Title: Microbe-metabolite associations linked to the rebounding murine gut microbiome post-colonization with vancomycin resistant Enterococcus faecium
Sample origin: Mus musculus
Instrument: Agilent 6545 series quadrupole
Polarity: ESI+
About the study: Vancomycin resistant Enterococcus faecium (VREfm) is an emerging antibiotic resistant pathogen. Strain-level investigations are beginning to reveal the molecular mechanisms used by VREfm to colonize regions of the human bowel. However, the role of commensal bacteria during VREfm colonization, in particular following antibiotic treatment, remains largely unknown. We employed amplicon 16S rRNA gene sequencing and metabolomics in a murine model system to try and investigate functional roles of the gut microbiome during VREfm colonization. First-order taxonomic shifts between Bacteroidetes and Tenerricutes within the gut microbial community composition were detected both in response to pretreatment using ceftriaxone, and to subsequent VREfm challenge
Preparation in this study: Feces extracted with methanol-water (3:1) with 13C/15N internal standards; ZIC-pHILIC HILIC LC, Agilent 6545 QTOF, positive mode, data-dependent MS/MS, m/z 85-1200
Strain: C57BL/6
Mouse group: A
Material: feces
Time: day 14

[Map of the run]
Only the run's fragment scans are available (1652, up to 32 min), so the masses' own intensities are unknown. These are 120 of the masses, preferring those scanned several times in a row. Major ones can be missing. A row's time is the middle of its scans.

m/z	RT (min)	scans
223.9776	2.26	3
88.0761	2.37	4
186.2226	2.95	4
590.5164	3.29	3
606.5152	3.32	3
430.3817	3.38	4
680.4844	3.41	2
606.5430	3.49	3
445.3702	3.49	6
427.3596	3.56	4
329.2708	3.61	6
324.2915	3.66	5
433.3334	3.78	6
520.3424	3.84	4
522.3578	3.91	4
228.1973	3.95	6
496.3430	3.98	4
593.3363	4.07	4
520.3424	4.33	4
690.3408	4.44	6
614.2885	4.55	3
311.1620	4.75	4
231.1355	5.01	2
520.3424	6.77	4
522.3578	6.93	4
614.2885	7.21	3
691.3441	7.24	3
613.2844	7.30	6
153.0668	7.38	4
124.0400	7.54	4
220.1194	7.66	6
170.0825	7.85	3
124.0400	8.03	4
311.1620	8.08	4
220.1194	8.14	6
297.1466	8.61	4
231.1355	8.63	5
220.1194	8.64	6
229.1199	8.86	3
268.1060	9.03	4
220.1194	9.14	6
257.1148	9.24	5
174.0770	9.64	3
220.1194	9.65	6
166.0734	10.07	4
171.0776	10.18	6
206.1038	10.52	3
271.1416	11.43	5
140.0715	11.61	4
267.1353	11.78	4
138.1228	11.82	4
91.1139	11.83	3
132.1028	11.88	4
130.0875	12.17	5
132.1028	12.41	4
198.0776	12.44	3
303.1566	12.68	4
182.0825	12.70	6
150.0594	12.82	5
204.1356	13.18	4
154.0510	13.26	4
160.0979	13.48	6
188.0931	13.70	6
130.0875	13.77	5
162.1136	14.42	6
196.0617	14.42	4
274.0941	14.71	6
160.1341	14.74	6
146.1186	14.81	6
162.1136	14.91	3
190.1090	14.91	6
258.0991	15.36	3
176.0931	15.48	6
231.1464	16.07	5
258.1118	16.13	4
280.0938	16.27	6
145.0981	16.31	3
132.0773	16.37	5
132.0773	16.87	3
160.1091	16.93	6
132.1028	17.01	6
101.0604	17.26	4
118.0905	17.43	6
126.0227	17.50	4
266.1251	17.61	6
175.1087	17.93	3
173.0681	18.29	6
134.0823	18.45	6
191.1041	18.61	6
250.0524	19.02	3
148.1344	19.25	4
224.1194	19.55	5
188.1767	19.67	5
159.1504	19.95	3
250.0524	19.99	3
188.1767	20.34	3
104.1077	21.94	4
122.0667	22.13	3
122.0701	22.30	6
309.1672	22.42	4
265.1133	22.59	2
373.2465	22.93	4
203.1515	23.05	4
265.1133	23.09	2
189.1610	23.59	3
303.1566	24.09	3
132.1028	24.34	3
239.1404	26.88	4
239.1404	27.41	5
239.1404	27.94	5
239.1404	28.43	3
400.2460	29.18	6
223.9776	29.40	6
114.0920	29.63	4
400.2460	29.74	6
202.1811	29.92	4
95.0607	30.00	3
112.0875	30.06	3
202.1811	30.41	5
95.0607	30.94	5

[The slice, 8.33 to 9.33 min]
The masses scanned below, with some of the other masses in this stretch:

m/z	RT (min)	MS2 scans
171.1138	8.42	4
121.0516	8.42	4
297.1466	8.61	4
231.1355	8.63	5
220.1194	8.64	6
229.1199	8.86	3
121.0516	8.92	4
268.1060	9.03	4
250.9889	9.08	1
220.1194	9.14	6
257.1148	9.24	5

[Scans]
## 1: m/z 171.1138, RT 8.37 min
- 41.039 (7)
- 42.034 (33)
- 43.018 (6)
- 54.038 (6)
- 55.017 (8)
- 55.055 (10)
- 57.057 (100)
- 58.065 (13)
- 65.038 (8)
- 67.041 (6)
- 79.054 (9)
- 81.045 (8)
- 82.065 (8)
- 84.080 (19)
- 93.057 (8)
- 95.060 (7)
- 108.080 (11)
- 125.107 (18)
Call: Likely formula C8H14N2O2 ([M+H]+, ion C8H15N2O2+).
Peak formulas, by exact mass:
  m/z 41.039 C3H5+ (loss of C5H10N2O2)
  m/z 42.034 C2H4N+ (loss of C6H11NO2)
  m/z 43.018 C2H3O+ (loss of C6H12N2O)
  m/z 55.017 C3H3O+ (loss of C5H12N2O)
  m/z 55.055 C4H7+ (loss of C4H8N2O2)
  m/z 58.065 C3H8N+ (loss of C5H7NO2)
  m/z 65.038 C5H5+ (loss of C3H10N2O2)
  m/z 79.054 C6H7+ (loss of C2H8N2O2)
  m/z 81.045 C4H5N2+ (loss of C4H10O2)
  m/z 82.065 C5H8N+ (loss of C3H7NO2)
  m/z 84.080 C5H10N+ (loss of C3H5NO2)
  m/z 95.060 C5H7N2+ (loss of C3H8O2)
  m/z 125.107 C7H13N2+ (loss of CH2O2)

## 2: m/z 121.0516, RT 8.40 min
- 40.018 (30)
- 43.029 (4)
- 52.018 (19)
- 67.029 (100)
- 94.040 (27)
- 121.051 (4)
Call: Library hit: Purine; C5H4N4; [M+H]+; c1ncc2nc[nH]c2n1. Compound class: Organoheterocyclic compounds > Imidazopyrimidines.
Peak formulas, by exact mass:
  m/z 40.018 C2H2N+ (loss of C3H3N3)
  m/z 52.018 C3H2N+ (loss of C2H3N3)
  m/z 67.029 C3H3N2+ (loss of C2H2N2)
  m/z 94.040 C4H4N3+ (loss of HCN)
  m/z 121.051 C5H5N4+ (precursor)

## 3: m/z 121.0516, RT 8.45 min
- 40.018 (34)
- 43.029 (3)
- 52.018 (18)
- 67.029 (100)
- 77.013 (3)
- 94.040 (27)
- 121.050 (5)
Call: Neutral formula C5H4N4 ([M+H]+); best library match Purine, SMILES n1cncc2nc[nH]c12. Compound class: Imidazopyrimidines.
Peak formulas, by exact mass:
  m/z 40.018 C2H2N+ (loss of C3H3N3)
  m/z 52.018 C3H2N+ (loss of C2H3N3)
  m/z 67.029 C3H3N2+ (loss of C2H2N2)
  m/z 94.040 C4H4N3+ (loss of HCN)
  m/z 121.050 C5H5N4+ (precursor)

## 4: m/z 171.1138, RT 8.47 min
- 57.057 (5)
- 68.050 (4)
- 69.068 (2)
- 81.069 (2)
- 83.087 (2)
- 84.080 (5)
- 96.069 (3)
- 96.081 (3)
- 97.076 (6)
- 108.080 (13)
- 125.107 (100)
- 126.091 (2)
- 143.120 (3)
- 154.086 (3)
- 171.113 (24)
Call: Likely formula C8H14N2O2 ([M+H]+, ion C8H15N2O2+). Class: Carboxylic acids and derivatives.
Peak formulas, by exact mass:
  m/z 97.076 C5H9N2+ (loss of C3H6O2)
  m/z 108.080 C7H10N+ (loss of CH5NO2)
  m/z 125.107 C7H13N2+ (loss of CH2O2)
  m/z 171.113 C8H15N2O2+ (precursor)

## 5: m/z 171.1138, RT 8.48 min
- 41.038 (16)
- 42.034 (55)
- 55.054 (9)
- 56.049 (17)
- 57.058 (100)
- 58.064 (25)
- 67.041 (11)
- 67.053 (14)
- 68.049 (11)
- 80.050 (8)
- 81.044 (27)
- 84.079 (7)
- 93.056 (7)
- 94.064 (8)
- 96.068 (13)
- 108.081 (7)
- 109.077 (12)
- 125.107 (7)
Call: Likely formula C8H14N2O2 ([M+H]+, ion C8H15N2O2+).
Peak formulas, by exact mass:
  m/z 41.038 C3H5+ (loss of C5H10N2O2)
  m/z 42.034 C2H4N+ (loss of C6H11NO2)
  m/z 55.054 C4H7+ (loss of C4H8N2O2)
  m/z 56.049 C3H6N+ (loss of C5H9NO2)
  m/z 58.064 C3H8N+ (loss of C5H7NO2)
  m/z 68.049 C4H6N+ (loss of C4H9NO2)
  m/z 80.050 C5H6N+ (loss of C3H9NO2)
  m/z 81.044 C4H5N2+ (loss of C4H10O2)
  m/z 94.064 C6H8N+ (loss of C2H7NO2)
  m/z 108.081 C7H10N+ (loss of CH5NO2)
  m/z 109.077 C6H9N2+ (loss of C2H6O2)
  m/z 125.107 C7H13N2+ (loss of CH2O2)

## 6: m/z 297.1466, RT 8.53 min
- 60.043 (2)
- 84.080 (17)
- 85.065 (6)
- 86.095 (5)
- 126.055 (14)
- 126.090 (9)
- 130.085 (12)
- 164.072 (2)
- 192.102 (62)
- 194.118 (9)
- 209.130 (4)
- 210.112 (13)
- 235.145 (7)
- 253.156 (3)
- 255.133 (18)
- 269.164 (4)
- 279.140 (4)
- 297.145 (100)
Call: Likely formula C14H20N2O5 ([M+H]+, ion C14H21N2O5+). Class: Carboxylic acids and derivatives.
Candidates for C14H20N2O5 [M+H]+, with the chance of each:
  CC(=O)NC(CCCCn1cc(O)c(=O)cc1C)C(=O)O (in silico), p=7%
  CC(=O)NC(CCCCn1ccc(=O)c(O)c1C)C(=O)O (in silico), p=5%
  CC(=O)NC(CCCCNCC(=O)c1ccco1)C(=O)O (in silico), p=4%
  not listed, p=84%
Peak formulas, by exact mass:
  m/z 84.080 C5H10N+
  m/z 85.065 C5H9O+
  m/z 126.055 C6H8NO2+ (loss of C8H13NO3)
  m/z 130.085 C6H12NO2+ (loss of C8H9NO3)
  m/z 192.102 C11H14NO2+ (loss of C3H7NO3)
  m/z 194.118 C11H16NO2+ (loss of C3H5NO3)
  m/z 210.112 C11H16NO3+ (loss of C3H5NO2)
  m/z 255.133 C12H19N2O4+ (loss of C2H2O)
  m/z 297.145 C14H21N2O5+ (precursor)

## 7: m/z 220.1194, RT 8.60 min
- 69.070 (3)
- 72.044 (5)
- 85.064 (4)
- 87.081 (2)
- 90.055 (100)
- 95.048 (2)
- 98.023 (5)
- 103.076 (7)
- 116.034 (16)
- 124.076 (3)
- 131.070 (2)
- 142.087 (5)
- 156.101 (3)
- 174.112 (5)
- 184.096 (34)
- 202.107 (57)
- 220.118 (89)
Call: [M+H]+, C9H17NO5, C(C)(C)(CO)C(O)C(=O)NCCC(=O)O, pantothenic acid [level 2]. Belongs to Organic oxygen compounds / Organooxygen compounds.
Peak formulas, by exact mass:
  m/z 69.070 C5H9+ (loss of C4H9NO5)
  m/z 72.044 C3H6NO+ (loss of C6H12O4)
  m/z 85.064 C5H9O+ (loss of C4H9NO4)
  m/z 87.081 C5H11O+ (loss of C4H7NO4)
  m/z 90.055 C3H8NO2+ (loss of C6H10O3)
  m/z 98.023 C4H4NO2+
  m/z 103.076 C5H11O2+ (loss of C4H7NO3)
  m/z 116.034 C4H6NO3+ (loss of C5H12O2)
  m/z 124.076 C7H10NO+
  m/z 131.070 C6H11O3+ (loss of C3H7NO2)
  m/z 156.101 C8H14NO2+ (loss of CH2O2 + H2O)
  m/z 174.112 C8H16NO3+ (loss of CH2O2)
  m/z 184.096 C9H14NO3+ (loss of 2 H2O)
  m/z 202.107 C9H16NO4+ (loss of H2O)
  m/z 220.118 C9H18NO5+ (precursor)

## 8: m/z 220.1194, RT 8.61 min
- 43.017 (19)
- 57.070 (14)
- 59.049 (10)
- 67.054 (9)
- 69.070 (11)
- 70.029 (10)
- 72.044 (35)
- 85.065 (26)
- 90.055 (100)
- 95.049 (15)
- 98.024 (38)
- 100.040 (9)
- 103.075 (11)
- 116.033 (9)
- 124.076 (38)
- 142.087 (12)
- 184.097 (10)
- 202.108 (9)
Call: [M+H]+ of pantothenic acid (C9H17NO5); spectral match. CC(C)(CO)C(O)C(=O)NCCC(=O)O. Compound class: Organic oxygen compounds / Organooxygen compounds.
Peak formulas, by exact mass:
  m/z 43.017 C2H3O+ (loss of C7H15NO4)
  m/z 57.070 C4H9+ (loss of C5H9NO5)
  m/z 59.049 C3H7O+ (loss of C6H11NO4)
  m/z 67.054 C5H7+ (loss of C4H11NO5)
  m/z 69.070 C5H9+ (loss of C4H9NO5)
  m/z 70.029 C3H4NO+ (loss of C6H14O4)
  m/z 72.044 C3H6NO+ (loss of C6H12O4)
  m/z 85.065 C5H9O+ (loss of C4H9NO4)
  m/z 90.055 C3H8NO2+ (loss of C6H10O3)
  m/z 95.049 C6H7O+
  m/z 98.024 C4H4NO2+
  m/z 100.040 C4H6NO2+ (loss of C5H12O3)
  m/z 103.075 C5H11O2+ (loss of C4H7NO3)
  m/z 124.076 C7H10NO+
  m/z 142.087 C7H12NO2+ (loss of C2H6O3)
  m/z 184.097 C9H14NO3+ (loss of 2 H2O)
  m/z 202.108 C9H16NO4+ (loss of H2O)

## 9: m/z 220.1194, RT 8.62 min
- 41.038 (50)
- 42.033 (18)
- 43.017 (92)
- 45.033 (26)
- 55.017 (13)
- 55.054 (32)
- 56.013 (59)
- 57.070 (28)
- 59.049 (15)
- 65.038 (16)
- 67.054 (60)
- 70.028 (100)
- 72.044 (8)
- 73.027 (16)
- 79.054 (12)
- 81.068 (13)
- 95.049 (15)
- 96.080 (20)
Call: pantothenic acid, C9H17NO5, [M+H]+, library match (level 2). SMILES C(CNC(=O)C(O)C(C)(C)CO)C(=O)O. Belongs to Organic oxygen compounds > Organooxygen compounds.
Peak formulas, by exact mass:
  m/z 41.038 C3H5+ (loss of C6H13NO5)
  m/z 42.033 C2H4N+ (loss of C7H14O5)
  m/z 43.017 C2H3O+ (loss of C7H15NO4)
  m/z 45.033 C2H5O+ (loss of C7H13NO4)
  m/z 55.017 C3H3O+ (loss of C6H15NO4)
  m/z 55.054 C4H7+ (loss of C5H11NO5)
  m/z 56.013 C2H2NO+ (loss of C7H16O4)
  m/z 57.070 C4H9+ (loss of C5H9NO5)
  m/z 59.049 C3H7O+ (loss of C6H11NO4)
  m/z 65.038 C5H5+
  m/z 67.054 C5H7+ (loss of C4H11NO5)
  m/z 70.028 C3H4NO+ (loss of C6H14O4)
  m/z 72.044 C3H6NO+ (loss of C6H12O4)
  m/z 79.054 C6H7+
  m/z 95.049 C6H7O+
  m/z 96.080 C6H10N+ (loss of C3H8O5)

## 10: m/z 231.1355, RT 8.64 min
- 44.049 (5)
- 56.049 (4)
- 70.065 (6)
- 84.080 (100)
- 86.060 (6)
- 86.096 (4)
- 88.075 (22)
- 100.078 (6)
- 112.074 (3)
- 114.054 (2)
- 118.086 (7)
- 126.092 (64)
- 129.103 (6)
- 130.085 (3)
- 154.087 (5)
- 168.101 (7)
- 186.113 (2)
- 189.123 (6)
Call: Likely formula C10H18N2O4 ([M+H]+, ion C10H19N2O4+). Class: Carboxylic acids and derivatives.
Candidates for C10H18N2O4 [M+H]+, with the chance of each:
  N,N'-Diacetyl-lysine, CC(=O)NCCCCC(NC(C)=O)C(=O)O, p=62%
  not listed, p=38%
Peak formulas, by exact mass:
  m/z 44.049 C2H6N+ (loss of C8H13NO4)
  m/z 70.065 C4H8N+ (loss of C6H11NO4)
  m/z 84.080 C5H10N+ (loss of C5H9NO4)
  m/z 86.060 C4H8NO+ (loss of C6H11NO3)
  m/z 86.096 C5H12N+ (loss of C5H7NO4)
  m/z 88.075 C4H10NO+ (loss of C6H9NO3)
  m/z 118.086 C5H12NO2+ (loss of C5H7NO2)
  m/z 126.092 C7H12NO+ (loss of C3H7NO3)
  m/z 129.103 C6H13N2O+ (loss of C4H6O3)
  m/z 168.101 C9H14NO2+ (loss of CH5NO2)
  m/z 189.123 C8H17N2O3+ (loss of C2H2O)

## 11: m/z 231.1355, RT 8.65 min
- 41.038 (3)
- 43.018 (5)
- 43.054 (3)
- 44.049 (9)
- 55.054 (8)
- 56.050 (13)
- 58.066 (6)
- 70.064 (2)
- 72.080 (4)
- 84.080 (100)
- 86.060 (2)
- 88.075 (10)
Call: Composition C10H19N2O4+; not identified further.
Peak formulas, by exact mass:
  m/z 43.018 C2H3O+ (loss of C8H16N2O3)
  m/z 44.049 C2H6N+ (loss of C8H13NO4)
  m/z 55.054 C4H7+ (loss of C6H12N2O4)
  m/z 56.050 C3H6N+ (loss of C7H13NO4)
  m/z 58.066 C3H8N+ (loss of C7H11NO4)
  m/z 84.080 C5H10N+ (loss of C5H9NO4)
  m/z 88.075 C4H10NO+ (loss of C6H9NO3)

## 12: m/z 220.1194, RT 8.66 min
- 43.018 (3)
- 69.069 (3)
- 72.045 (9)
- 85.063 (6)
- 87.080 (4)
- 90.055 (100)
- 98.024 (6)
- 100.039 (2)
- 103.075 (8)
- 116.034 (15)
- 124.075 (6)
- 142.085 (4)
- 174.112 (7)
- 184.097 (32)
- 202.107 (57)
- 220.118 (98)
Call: Putatively pantothenic acid (C9H17NO5, [M+H]+): CC(C)(CO)C(O)C(=O)NCCC(=O)O. (Organic oxygen compounds / Organooxygen compounds).
Peak formulas, by exact mass:
  m/z 69.069 C5H9+ (loss of C4H9NO5)
  m/z 72.045 C3H6NO+ (loss of C6H12O4)
  m/z 87.080 C5H11O+ (loss of C4H7NO4)
  m/z 90.055 C3H8NO2+ (loss of C6H10O3)
  m/z 98.024 C4H4NO2+
  m/z 100.039 C4H6NO2+ (loss of C5H12O3)
  m/z 103.075 C5H11O2+ (loss of C4H7NO3)
  m/z 116.034 C4H6NO3+ (loss of C5H12O2)
  m/z 124.075 C7H10NO+
  m/z 142.085 C7H12NO2+ (loss of C2H6O3)
  m/z 174.112 C8H16NO3+ (loss of CH2O2)
  m/z 184.097 C9H14NO3+ (loss of 2 H2O)
  m/z 202.107 C9H16NO4+ (loss of H2O)
  m/z 220.118 C9H18NO5+ (precursor)

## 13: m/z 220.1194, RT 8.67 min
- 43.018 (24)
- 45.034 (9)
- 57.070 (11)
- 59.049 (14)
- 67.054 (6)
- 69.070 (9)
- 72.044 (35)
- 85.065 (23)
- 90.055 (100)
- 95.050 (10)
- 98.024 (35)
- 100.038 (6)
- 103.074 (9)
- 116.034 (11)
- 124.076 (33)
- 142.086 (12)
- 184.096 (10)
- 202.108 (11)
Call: [M+H]+, C9H17NO5, CC(C)(CO)C(O)C(=O)NCCC(=O)O, pantothenic acid [level 2]. Class: Organooxygen compounds.
Peak formulas, by exact mass:
  m/z 43.018 C2H3O+ (loss of C7H15NO4)
  m/z 45.034 C2H5O+ (loss of C7H13NO4)
  m/z 57.070 C4H9+ (loss of C5H9NO5)
  m/z 59.049 C3H7O+ (loss of C6H11NO4)
  m/z 67.054 C5H7+ (loss of C4H11NO5)
  m/z 69.070 C5H9+ (loss of C4H9NO5)
  m/z 72.044 C3H6NO+ (loss of C6H12O4)
  m/z 85.065 C5H9O+ (loss of C4H9NO4)
  m/z 90.055 C3H8NO2+ (loss of C6H10O3)
  m/z 95.050 C6H7O+
  m/z 98.024 C4H4NO2+
  m/z 100.038 C4H6NO2+ (loss of C5H12O3)
  m/z 103.074 C5H11O2+ (loss of C4H7NO3)
  m/z 116.034 C4H6NO3+ (loss of C5H12O2)
  m/z 124.076 C7H10NO+
  m/z 142.086 C7H12NO2+ (loss of C2H6O3)
  m/z 184.096 C9H14NO3+ (loss of 2 H2O)
  m/z 202.108 C9H16NO4+ (loss of H2O)

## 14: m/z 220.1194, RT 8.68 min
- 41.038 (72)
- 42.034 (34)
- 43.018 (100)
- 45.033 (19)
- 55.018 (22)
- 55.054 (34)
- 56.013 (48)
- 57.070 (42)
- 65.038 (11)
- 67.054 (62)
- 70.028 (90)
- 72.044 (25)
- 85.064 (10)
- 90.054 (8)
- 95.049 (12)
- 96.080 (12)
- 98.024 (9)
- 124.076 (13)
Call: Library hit: pantothenic acid; C9H17NO5; [M+H]+; CC(C)(CO)C(O)C(=O)NCCC(=O)O. Class: Organic oxygen compounds > Organooxygen compounds.
Peak formulas, by exact mass:
  m/z 41.038 C3H5+ (loss of C6H13NO5)
  m/z 42.034 C2H4N+ (loss of C7H14O5)
  m/z 43.018 C2H3O+ (loss of C7H15NO4)
  m/z 45.033 C2H5O+ (loss of C7H13NO4)
  m/z 55.018 C3H3O+ (loss of C6H15NO4)
  m/z 55.054 C4H7+ (loss of C5H11NO5)
  m/z 56.013 C2H2NO+ (loss of C7H16O4)
  m/z 57.070 C4H9+ (loss of C5H9NO5)
  m/z 65.038 C5H5+
  m/z 67.054 C5H7+ (loss of C4H11NO5)
  m/z 70.028 C3H4NO+ (loss of C6H14O4)
  m/z 72.044 C3H6NO+ (loss of C6H12O4)
  m/z 95.049 C6H7O+
  m/z 96.080 C6H10N+ (loss of C3H8O5)
  m/z 98.024 C4H4NO2+
  m/z 124.076 C7H10NO+

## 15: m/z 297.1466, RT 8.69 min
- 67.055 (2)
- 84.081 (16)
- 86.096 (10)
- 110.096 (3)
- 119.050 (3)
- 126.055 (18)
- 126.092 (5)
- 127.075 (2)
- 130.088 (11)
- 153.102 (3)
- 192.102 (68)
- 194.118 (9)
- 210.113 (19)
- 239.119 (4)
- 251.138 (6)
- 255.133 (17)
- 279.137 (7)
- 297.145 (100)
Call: Likely formula C14H20N2O5 ([M+H]+, ion C14H21N2O5+). Class: Carboxylic acids and derivatives.
Candidates for C14H20N2O5 [M+H]+, with the chance of each:
  CC(=O)NC(CCCCn1cc(O)c(=O)cc1C)C(=O)O (in silico), p=7%
  CC(=O)NC(CCCCn1ccc(=O)c(O)c1C)C(=O)O (in silico), p=5%
  CC(=O)NC(CCCCNCC(=O)c1ccco1)C(=O)O (in silico), p=4%
  not listed, p=84%
Peak formulas, by exact mass:
  m/z 84.081 C5H10N+
  m/z 86.096 C5H12N+
  m/z 110.096 C7H12N+ (loss of C7H9NO5)
  m/z 126.055 C6H8NO2+ (loss of C8H13NO3)
  m/z 126.092 C7H12NO+ (loss of C7H9NO4)
  m/z 153.102 C8H13N2O+ (loss of C6H8O4)
  m/z 192.102 C11H14NO2+ (loss of C3H7NO3)
  m/z 194.118 C11H16NO2+ (loss of C3H5NO3)
  m/z 210.113 C11H16NO3+ (loss of C3H5NO2)
  m/z 251.138 C13H19N2O3+ (loss of CH2O2)
  m/z 255.133 C12H19N2O4+ (loss of C2H2O)
  m/z 297.145 C14H21N2O5+ (precursor)

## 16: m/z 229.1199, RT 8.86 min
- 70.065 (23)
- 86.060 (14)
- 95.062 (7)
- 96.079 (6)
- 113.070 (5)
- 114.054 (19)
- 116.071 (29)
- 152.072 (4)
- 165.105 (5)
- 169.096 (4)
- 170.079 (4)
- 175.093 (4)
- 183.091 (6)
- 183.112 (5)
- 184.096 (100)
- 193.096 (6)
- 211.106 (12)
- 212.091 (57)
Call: Likely formula C10H16N2O4 ([M+H]+, ion C10H17N2O4+). Class: Carboxylic acids and derivatives.
Candidates for C10H16N2O4 [M+H]+, with the chance of each:
  NC(=O)CCCC(=O)N1CCCC1C(=O)O (in silico), p=19%
  CC(CC(N)=O)C(=O)N1CCCC1C(=O)O, p=7%
  not listed, p=74%
Peak formulas, by exact mass:
  m/z 70.065 C4H8N+ (loss of C6H9NO4)
  m/z 86.060 C4H8NO+ (loss of C6H9NO3)
  m/z 113.070 C5H9N2O+ (loss of C5H8O3)
  m/z 114.054 C5H8NO2+ (loss of C5H9NO2)
  m/z 116.071 C5H10NO2+ (loss of C5H7NO2)
  m/z 184.096 C9H14NO3+ (loss of CH3NO)
  m/z 211.106 C10H15N2O3+ (loss of H2O)
  m/z 212.091 C10H14NO4+ (loss of NH3)

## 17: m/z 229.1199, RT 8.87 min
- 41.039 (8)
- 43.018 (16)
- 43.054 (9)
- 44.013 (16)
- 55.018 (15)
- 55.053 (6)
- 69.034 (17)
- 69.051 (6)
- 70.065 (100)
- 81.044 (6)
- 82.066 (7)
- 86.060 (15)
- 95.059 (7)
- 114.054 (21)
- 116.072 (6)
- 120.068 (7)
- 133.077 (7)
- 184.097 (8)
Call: Likely formula C10H16N2O4 ([M+H]+, ion C10H17N2O4+). Class: Carboxylic acids and derivatives.
Candidates for C10H16N2O4 [M+H]+, with the chance of each:
  NC(=O)CCCC(=O)N1CCCC1C(=O)O (in silico), p=13%
  CC(CC(N)=O)C(=O)N1CCCC1C(=O)O, p=4%
  not listed, p=83%
Peak formulas, by exact mass:
  m/z 41.039 C3H5+ (loss of C7H12N2O4)
  m/z 43.018 C2H3O+ (loss of C8H14N2O3)
  m/z 43.054 C3H7+ (loss of C7H10N2O4)
  m/z 44.013 CH2NO+ (loss of C9H15NO3)
  m/z 55.018 C3H3O+ (loss of C7H14N2O3)
  m/z 69.034 C4H5O+ (loss of C6H12N2O3)
  m/z 70.065 C4H8N+ (loss of C6H9NO4)
  m/z 81.044 C4H5N2+ (loss of C6H12O4)
  m/z 82.066 C5H8N+ (loss of C5H9NO4)
  m/z 86.060 C4H8NO+ (loss of C6H9NO3)
  m/z 95.059 C5H7N2+ (loss of C5H10O4)
  m/z 114.054 C5H8NO2+ (loss of C5H9NO2)
  m/z 184.097 C9H14NO3+ (loss of CH3NO)

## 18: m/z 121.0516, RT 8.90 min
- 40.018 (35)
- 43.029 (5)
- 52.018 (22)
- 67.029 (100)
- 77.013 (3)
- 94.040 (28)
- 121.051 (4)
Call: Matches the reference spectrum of Purine. Formula C5H4N4, ion [M+H]+, structure n1c[nH]c2ncncc12. Belongs to Organoheterocyclic compounds / Imidazopyrimidines.
Peak formulas, by exact mass:
  m/z 40.018 C2H2N+ (loss of C3H3N3)
  m/z 52.018 C3H2N+ (loss of C2H3N3)
  m/z 67.029 C3H3N2+ (loss of C2H2N2)
  m/z 94.040 C4H4N3+ (loss of HCN)
  m/z 121.051 C5H5N4+ (precursor)

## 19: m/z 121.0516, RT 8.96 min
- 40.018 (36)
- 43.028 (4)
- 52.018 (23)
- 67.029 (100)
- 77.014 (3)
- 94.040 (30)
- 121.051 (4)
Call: [M+H]+, C5H4N4, c1ncc2nc[nH]c2n1, Purine [level 2]. Compound class: Imidazopyrimidines.
Peak formulas, by exact mass:
  m/z 40.018 C2H2N+ (loss of C3H3N3)
  m/z 52.018 C3H2N+ (loss of C2H3N3)
  m/z 67.029 C3H3N2+ (loss of C2H2N2)
  m/z 94.040 C4H4N3+ (loss of HCN)
  m/z 121.051 C5H5N4+ (precursor)

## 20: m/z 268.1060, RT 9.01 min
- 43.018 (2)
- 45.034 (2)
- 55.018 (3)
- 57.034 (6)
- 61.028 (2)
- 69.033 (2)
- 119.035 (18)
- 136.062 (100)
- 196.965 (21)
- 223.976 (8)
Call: Tentative: Adenosine (C10H13N5O4, [M+H]+), Nc1ncnc2c1ncn2C1OC(CO)C(O)C1O, or a close isomer. Compound class: Nucleosides, nucleotides, and analogues / Purine nucleosides.
Peak formulas, by exact mass:
  m/z 55.018 C3H3O+
  m/z 57.034 C3H5O+
  m/z 119.035 C5H3N4+ (loss of C5H11NO4)
  m/z 136.062 C5H6N5+ (loss of C5H8O4)

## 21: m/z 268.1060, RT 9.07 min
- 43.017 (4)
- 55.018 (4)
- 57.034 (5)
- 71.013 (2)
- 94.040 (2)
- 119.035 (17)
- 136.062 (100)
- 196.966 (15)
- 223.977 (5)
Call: [M+H]+ of Adenosine (C10H13N5O4); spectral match. Nc1ncnc2c1ncn2C1OC(CO)C(O)C1O. Compound class: Nucleosides, nucleotides, and analogues > Purine nucleosides.
Peak formulas, by exact mass:
  m/z 55.018 C3H3O+
  m/z 57.034 C3H5O+
  m/z 94.040 C4H4N3+ (loss of C6H10N2O4)
  m/z 119.035 C5H3N4+ (loss of C5H11NO4)
  m/z 136.062 C5H6N5+ protonated adenine

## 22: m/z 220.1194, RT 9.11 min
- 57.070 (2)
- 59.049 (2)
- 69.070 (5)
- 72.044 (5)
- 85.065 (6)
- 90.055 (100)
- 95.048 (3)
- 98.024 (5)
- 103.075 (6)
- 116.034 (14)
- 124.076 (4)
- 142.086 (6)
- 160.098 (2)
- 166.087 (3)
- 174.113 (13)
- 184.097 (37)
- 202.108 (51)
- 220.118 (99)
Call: Level 2: pantothenic acid | C9H17NO5 | [M+H]+ | CC(C)(CO)C(O)C(=O)NCCC(=O)O. (Organic oxygen compounds / Organooxygen compounds).
Peak formulas, by exact mass:
  m/z 57.070 C4H9+ (loss of C5H9NO5)
  m/z 59.049 C3H7O+ (loss of C6H11NO4)
  m/z 69.070 C5H9+ (loss of C4H9NO5)
  m/z 72.044 C3H6NO+ (loss of C6H12O4)
  m/z 85.065 C5H9O+ (loss of C4H9NO4)
  m/z 90.055 C3H8NO2+ (loss of C6H10O3)
  m/z 95.048 C6H7O+
  m/z 98.024 C4H4NO2+
  m/z 103.075 C5H11O2+ (loss of C4H7NO3)
  m/z 116.034 C4H6NO3+ (loss of C5H12O2)
  m/z 124.076 C7H10NO+
  m/z 142.086 C7H12NO2+ (loss of C2H6O3)
  m/z 166.087 C9H12NO2+ (loss of 3 H2O)
  m/z 174.113 C8H16NO3+ (loss of CH2O2)
  m/z 184.097 C9H14NO3+ (loss of 2 H2O)
  m/z 202.108 C9H16NO4+ (loss of H2O)
  m/z 220.118 C9H18NO5+ (precursor)

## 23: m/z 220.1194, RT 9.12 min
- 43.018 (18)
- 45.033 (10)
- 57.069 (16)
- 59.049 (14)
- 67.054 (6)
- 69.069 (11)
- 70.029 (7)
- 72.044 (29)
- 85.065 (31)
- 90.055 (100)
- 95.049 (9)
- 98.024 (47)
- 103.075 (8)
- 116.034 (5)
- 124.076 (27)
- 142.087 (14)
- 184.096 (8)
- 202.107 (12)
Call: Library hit: pantothenic acid; C9H17NO5; [M+H]+; CC(C)(CO)C(O)C(=O)NCCC(=O)O. Class: Organic oxygen compounds / Organooxygen compounds.
Peak formulas, by exact mass:
  m/z 43.018 C2H3O+ (loss of C7H15NO4)
  m/z 45.033 C2H5O+ (loss of C7H13NO4)
  m/z 57.069 C4H9+ (loss of C5H9NO5)
  m/z 59.049 C3H7O+ (loss of C6H11NO4)
  m/z 67.054 C5H7+ (loss of C4H11NO5)
  m/z 69.069 C5H9+ (loss of C4H9NO5)
  m/z 70.029 C3H4NO+ (loss of C6H14O4)
  m/z 72.044 C3H6NO+ (loss of C6H12O4)
  m/z 85.065 C5H9O+ (loss of C4H9NO4)
  m/z 90.055 C3H8NO2+ (loss of C6H10O3)
  m/z 95.049 C6H7O+
  m/z 98.024 C4H4NO2+
  m/z 103.075 C5H11O2+ (loss of C4H7NO3)
  m/z 116.034 C4H6NO3+ (loss of C5H12O2)
  m/z 124.076 C7H10NO+
  m/z 142.087 C7H12NO2+ (loss of C2H6O3)
  m/z 202.107 C9H16NO4+ (loss of H2O)

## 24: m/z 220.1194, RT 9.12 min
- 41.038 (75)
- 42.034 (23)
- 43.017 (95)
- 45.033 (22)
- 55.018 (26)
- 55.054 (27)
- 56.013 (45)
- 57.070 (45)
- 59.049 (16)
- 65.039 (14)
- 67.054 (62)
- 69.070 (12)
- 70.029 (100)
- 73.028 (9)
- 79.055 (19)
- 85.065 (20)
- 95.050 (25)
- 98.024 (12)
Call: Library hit: pantothenic acid; C9H17NO5; [M+H]+; CC(C)(CO)C(O)C(=O)NCCC(=O)O. Belongs to Organic oxygen compounds > Organooxygen compounds.
Peak formulas, by exact mass:
  m/z 41.038 C3H5+ (loss of C6H13NO5)
  m/z 42.034 C2H4N+ (loss of C7H14O5)
  m/z 43.017 C2H3O+ (loss of C7H15NO4)
  m/z 45.033 C2H5O+ (loss of C7H13NO4)
  m/z 55.018 C3H3O+ (loss of C6H15NO4)
  m/z 55.054 C4H7+ (loss of C5H11NO5)
  m/z 56.013 C2H2NO+ (loss of C7H16O4)
  m/z 57.070 C4H9+ (loss of C5H9NO5)
  m/z 59.049 C3H7O+ (loss of C6H11NO4)
  m/z 65.039 C5H5+
  m/z 67.054 C5H7+ (loss of C4H11NO5)
  m/z 70.029 C3H4NO+ (loss of C6H14O4)
  m/z 79.055 C6H7+
  m/z 95.050 C6H7O+
  m/z 98.024 C4H4NO2+

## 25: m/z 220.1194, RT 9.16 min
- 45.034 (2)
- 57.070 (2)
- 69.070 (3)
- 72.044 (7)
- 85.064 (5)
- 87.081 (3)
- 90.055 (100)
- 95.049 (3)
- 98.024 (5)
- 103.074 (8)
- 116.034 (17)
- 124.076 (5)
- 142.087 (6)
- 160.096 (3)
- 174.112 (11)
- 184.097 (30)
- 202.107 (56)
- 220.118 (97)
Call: [M+H]+, C9H17NO5, CC(C)(CO)C(O)C(=O)NCCC(=O)O, pantothenic acid [level 2]. Compound class: Organooxygen compounds.
Peak formulas, by exact mass:
  m/z 57.070 C4H9+ (loss of C5H9NO5)
  m/z 69.070 C5H9+ (loss of C4H9NO5)
  m/z 72.044 C3H6NO+ (loss of C6H12O4)
  m/z 85.064 C5H9O+ (loss of C4H9NO4)
  m/z 87.081 C5H11O+ (loss of C4H7NO4)
  m/z 90.055 C3H8NO2+ (loss of C6H10O3)
  m/z 95.049 C6H7O+
  m/z 98.024 C4H4NO2+
  m/z 103.074 C5H11O2+ (loss of C4H7NO3)
  m/z 116.034 C4H6NO3+ (loss of C5H12O2)
  m/z 124.076 C7H10NO+
  m/z 142.087 C7H12NO2+ (loss of C2H6O3)
  m/z 160.096 C7H14NO3+ (loss of C2H4O2)
  m/z 174.112 C8H16NO3+ (loss of CH2O2)
  m/z 184.097 C9H14NO3+ (loss of 2 H2O)
  m/z 202.107 C9H16NO4+ (loss of H2O)
  m/z 220.118 C9H18NO5+ (precursor)

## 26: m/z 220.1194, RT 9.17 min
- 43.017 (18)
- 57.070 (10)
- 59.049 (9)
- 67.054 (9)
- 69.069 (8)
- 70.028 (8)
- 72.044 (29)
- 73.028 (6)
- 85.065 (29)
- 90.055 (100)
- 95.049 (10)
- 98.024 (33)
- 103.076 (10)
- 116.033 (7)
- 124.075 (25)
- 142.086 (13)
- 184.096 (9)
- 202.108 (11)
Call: C9H17NO5, seen as [M+H]+. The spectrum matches pantothenic acid, CC(C)(CO)C(O)C(=O)NCCC(=O)O (MSI level 2). Belongs to Organic oxygen compounds > Organooxygen compounds.
Peak formulas, by exact mass:
  m/z 43.017 C2H3O+ (loss of C7H15NO4)
  m/z 57.070 C4H9+ (loss of C5H9NO5)
  m/z 59.049 C3H7O+ (loss of C6H11NO4)
  m/z 67.054 C5H7+ (loss of C4H11NO5)
  m/z 69.069 C5H9+ (loss of C4H9NO5)
  m/z 70.028 C3H4NO+ (loss of C6H14O4)
  m/z 72.044 C3H6NO+ (loss of C6H12O4)
  m/z 73.028 C3H5O2+ (loss of C6H13NO3)
  m/z 85.065 C5H9O+ (loss of C4H9NO4)
  m/z 90.055 C3H8NO2+ (loss of C6H10O3)
  m/z 95.049 C6H7O+
  m/z 98.024 C4H4NO2+
  m/z 103.076 C5H11O2+ (loss of C4H7NO3)
  m/z 116.033 C4H6NO3+ (loss of C5H12O2)
  m/z 124.075 C7H10NO+
  m/z 142.086 C7H12NO2+ (loss of C2H6O3)
  m/z 184.096 C9H14NO3+ (loss of 2 H2O)
  m/z 202.108 C9H16NO4+ (loss of H2O)

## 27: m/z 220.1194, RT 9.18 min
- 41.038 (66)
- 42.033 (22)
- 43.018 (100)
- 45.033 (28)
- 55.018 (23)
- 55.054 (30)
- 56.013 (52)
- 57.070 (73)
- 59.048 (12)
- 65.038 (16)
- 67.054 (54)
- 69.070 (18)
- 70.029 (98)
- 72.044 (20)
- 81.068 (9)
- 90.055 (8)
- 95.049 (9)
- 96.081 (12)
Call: [M+H]+ of pantothenic acid (C9H17NO5); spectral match. CC(C)(CO)C(O)C(=O)NCCC(=O)O. Class: Organic oxygen compounds > Organooxygen compounds.
Peak formulas, by exact mass:
  m/z 41.038 C3H5+ (loss of C6H13NO5)
  m/z 42.033 C2H4N+ (loss of C7H14O5)
  m/z 43.018 C2H3O+ (loss of C7H15NO4)
  m/z 45.033 C2H5O+ (loss of C7H13NO4)
  m/z 55.018 C3H3O+ (loss of C6H15NO4)
  m/z 55.054 C4H7+ (loss of C5H11NO5)
  m/z 56.013 C2H2NO+ (loss of C7H16O4)
  m/z 57.070 C4H9+ (loss of C5H9NO5)
  m/z 59.048 C3H7O+ (loss of C6H11NO4)
  m/z 65.038 C5H5+
  m/z 67.054 C5H7+ (loss of C4H11NO5)
  m/z 70.029 C3H4NO+ (loss of C6H14O4)
  m/z 72.044 C3H6NO+ (loss of C6H12O4)
  m/z 95.049 C6H7O+
  m/z 96.081 C6H10N+ (loss of C3H8O5)

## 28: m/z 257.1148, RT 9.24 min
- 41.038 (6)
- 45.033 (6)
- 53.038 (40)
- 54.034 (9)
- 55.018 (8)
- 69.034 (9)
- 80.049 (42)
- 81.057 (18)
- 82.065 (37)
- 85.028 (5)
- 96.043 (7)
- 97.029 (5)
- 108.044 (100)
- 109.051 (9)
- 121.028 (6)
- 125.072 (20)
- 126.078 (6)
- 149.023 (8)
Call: Composition C11H17N2O5+; not identified further.
Candidates for C11H16N2O5 [M+H]+, with the chance of each:
  1-(beta-Ribofuranosyl)-1,4-dihydronicotinamide, NC(=O)C1=CN(C2OC(CO)C(O)C2O)C=CC1, p=48%
  not listed, p=52%
Peak formulas, by exact mass:
  m/z 41.038 C3H5+
  m/z 45.033 C2H5O+
  m/z 53.038 C4H5+
  m/z 54.034 C3H4N+
  m/z 55.018 C3H3O+
  m/z 69.034 C4H5O+ (loss of C7H12N2O4)
  m/z 80.049 C5H6N+ (loss of C6H11NO5)
  m/z 82.065 C5H8N+ (loss of C6H9NO5)
  m/z 85.028 C4H5O2+ (loss of C7H12N2O3)
  m/z 97.029 C5H5O2+ (loss of C6H12N2O3)
  m/z 108.044 C6H6NO+ (loss of C5H11NO4)
  m/z 121.028 C7H5O2+ (loss of C4H12N2O3)
  m/z 125.072 C6H9N2O+ (loss of C5H8O4)
  m/z 149.023 C8H5O3+

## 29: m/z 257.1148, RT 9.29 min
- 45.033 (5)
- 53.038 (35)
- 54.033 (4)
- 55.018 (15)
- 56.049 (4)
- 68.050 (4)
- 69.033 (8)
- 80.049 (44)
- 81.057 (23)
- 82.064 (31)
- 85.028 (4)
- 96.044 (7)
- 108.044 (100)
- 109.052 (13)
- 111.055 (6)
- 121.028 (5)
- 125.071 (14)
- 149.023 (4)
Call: Composition C11H17N2O5+; not identified further.
Candidates for C11H16N2O5 [M+H]+, with the chance of each:
  1-(beta-Ribofuranosyl)-1,4-dihydronicotinamide, NC(=O)C1=CN(C2OC(CO)C(O)C2O)C=CC1, p=48%
  not listed, p=52%
Peak formulas, by exact mass:
  m/z 45.033 C2H5O+
  m/z 53.038 C4H5+
  m/z 54.033 C3H4N+
  m/z 55.018 C3H3O+
  m/z 69.033 C4H5O+ (loss of C7H12N2O4)
  m/z 80.049 C5H6N+ (loss of C6H11NO5)
  m/z 82.064 C5H8N+ (loss of C6H9NO5)
  m/z 85.028 C4H5O2+ (loss of C7H12N2O3)
  m/z 96.044 C5H6NO+ (loss of C6H11NO4)
  m/z 108.044 C6H6NO+ (loss of C5H11NO4)
  m/z 109.052 C6H7NO+•
  m/z 111.055 C5H7N2O+ (loss of C6H10O4)
  m/z 121.028 C7H5O2+ (loss of C4H12N2O3)
  m/z 125.071 C6H9N2O+ (loss of C5H8O4)
  m/z 149.023 C8H5O3+

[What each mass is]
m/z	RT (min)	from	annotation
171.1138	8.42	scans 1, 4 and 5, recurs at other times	probably C8H14N2O2 [M+H]+ (perhaps background, or a peak's tail)
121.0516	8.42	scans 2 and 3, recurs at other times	putatively Purine, C5H4N4 [M+H]+ (perhaps background, or a peak's tail)
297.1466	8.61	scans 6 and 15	probably C14H20N2O5 [M+H]+
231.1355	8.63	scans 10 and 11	probably C10H18N2O4 [M+H]+
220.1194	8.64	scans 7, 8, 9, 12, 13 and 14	putatively pantothenic acid, C9H17NO5 [M+H]+
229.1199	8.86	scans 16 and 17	probably C10H16N2O4 [M+H]+
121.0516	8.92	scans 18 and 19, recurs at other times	putatively Purine, C5H4N4 [M+H]+ (perhaps background, or a peak's tail)
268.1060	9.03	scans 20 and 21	putatively Adenosine, C10H13N5O4 [M+H]+
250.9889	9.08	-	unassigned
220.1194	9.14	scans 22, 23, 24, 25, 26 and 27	putatively pantothenic acid, C9H17NO5 [M+H]+
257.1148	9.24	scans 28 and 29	C11H17N2O5+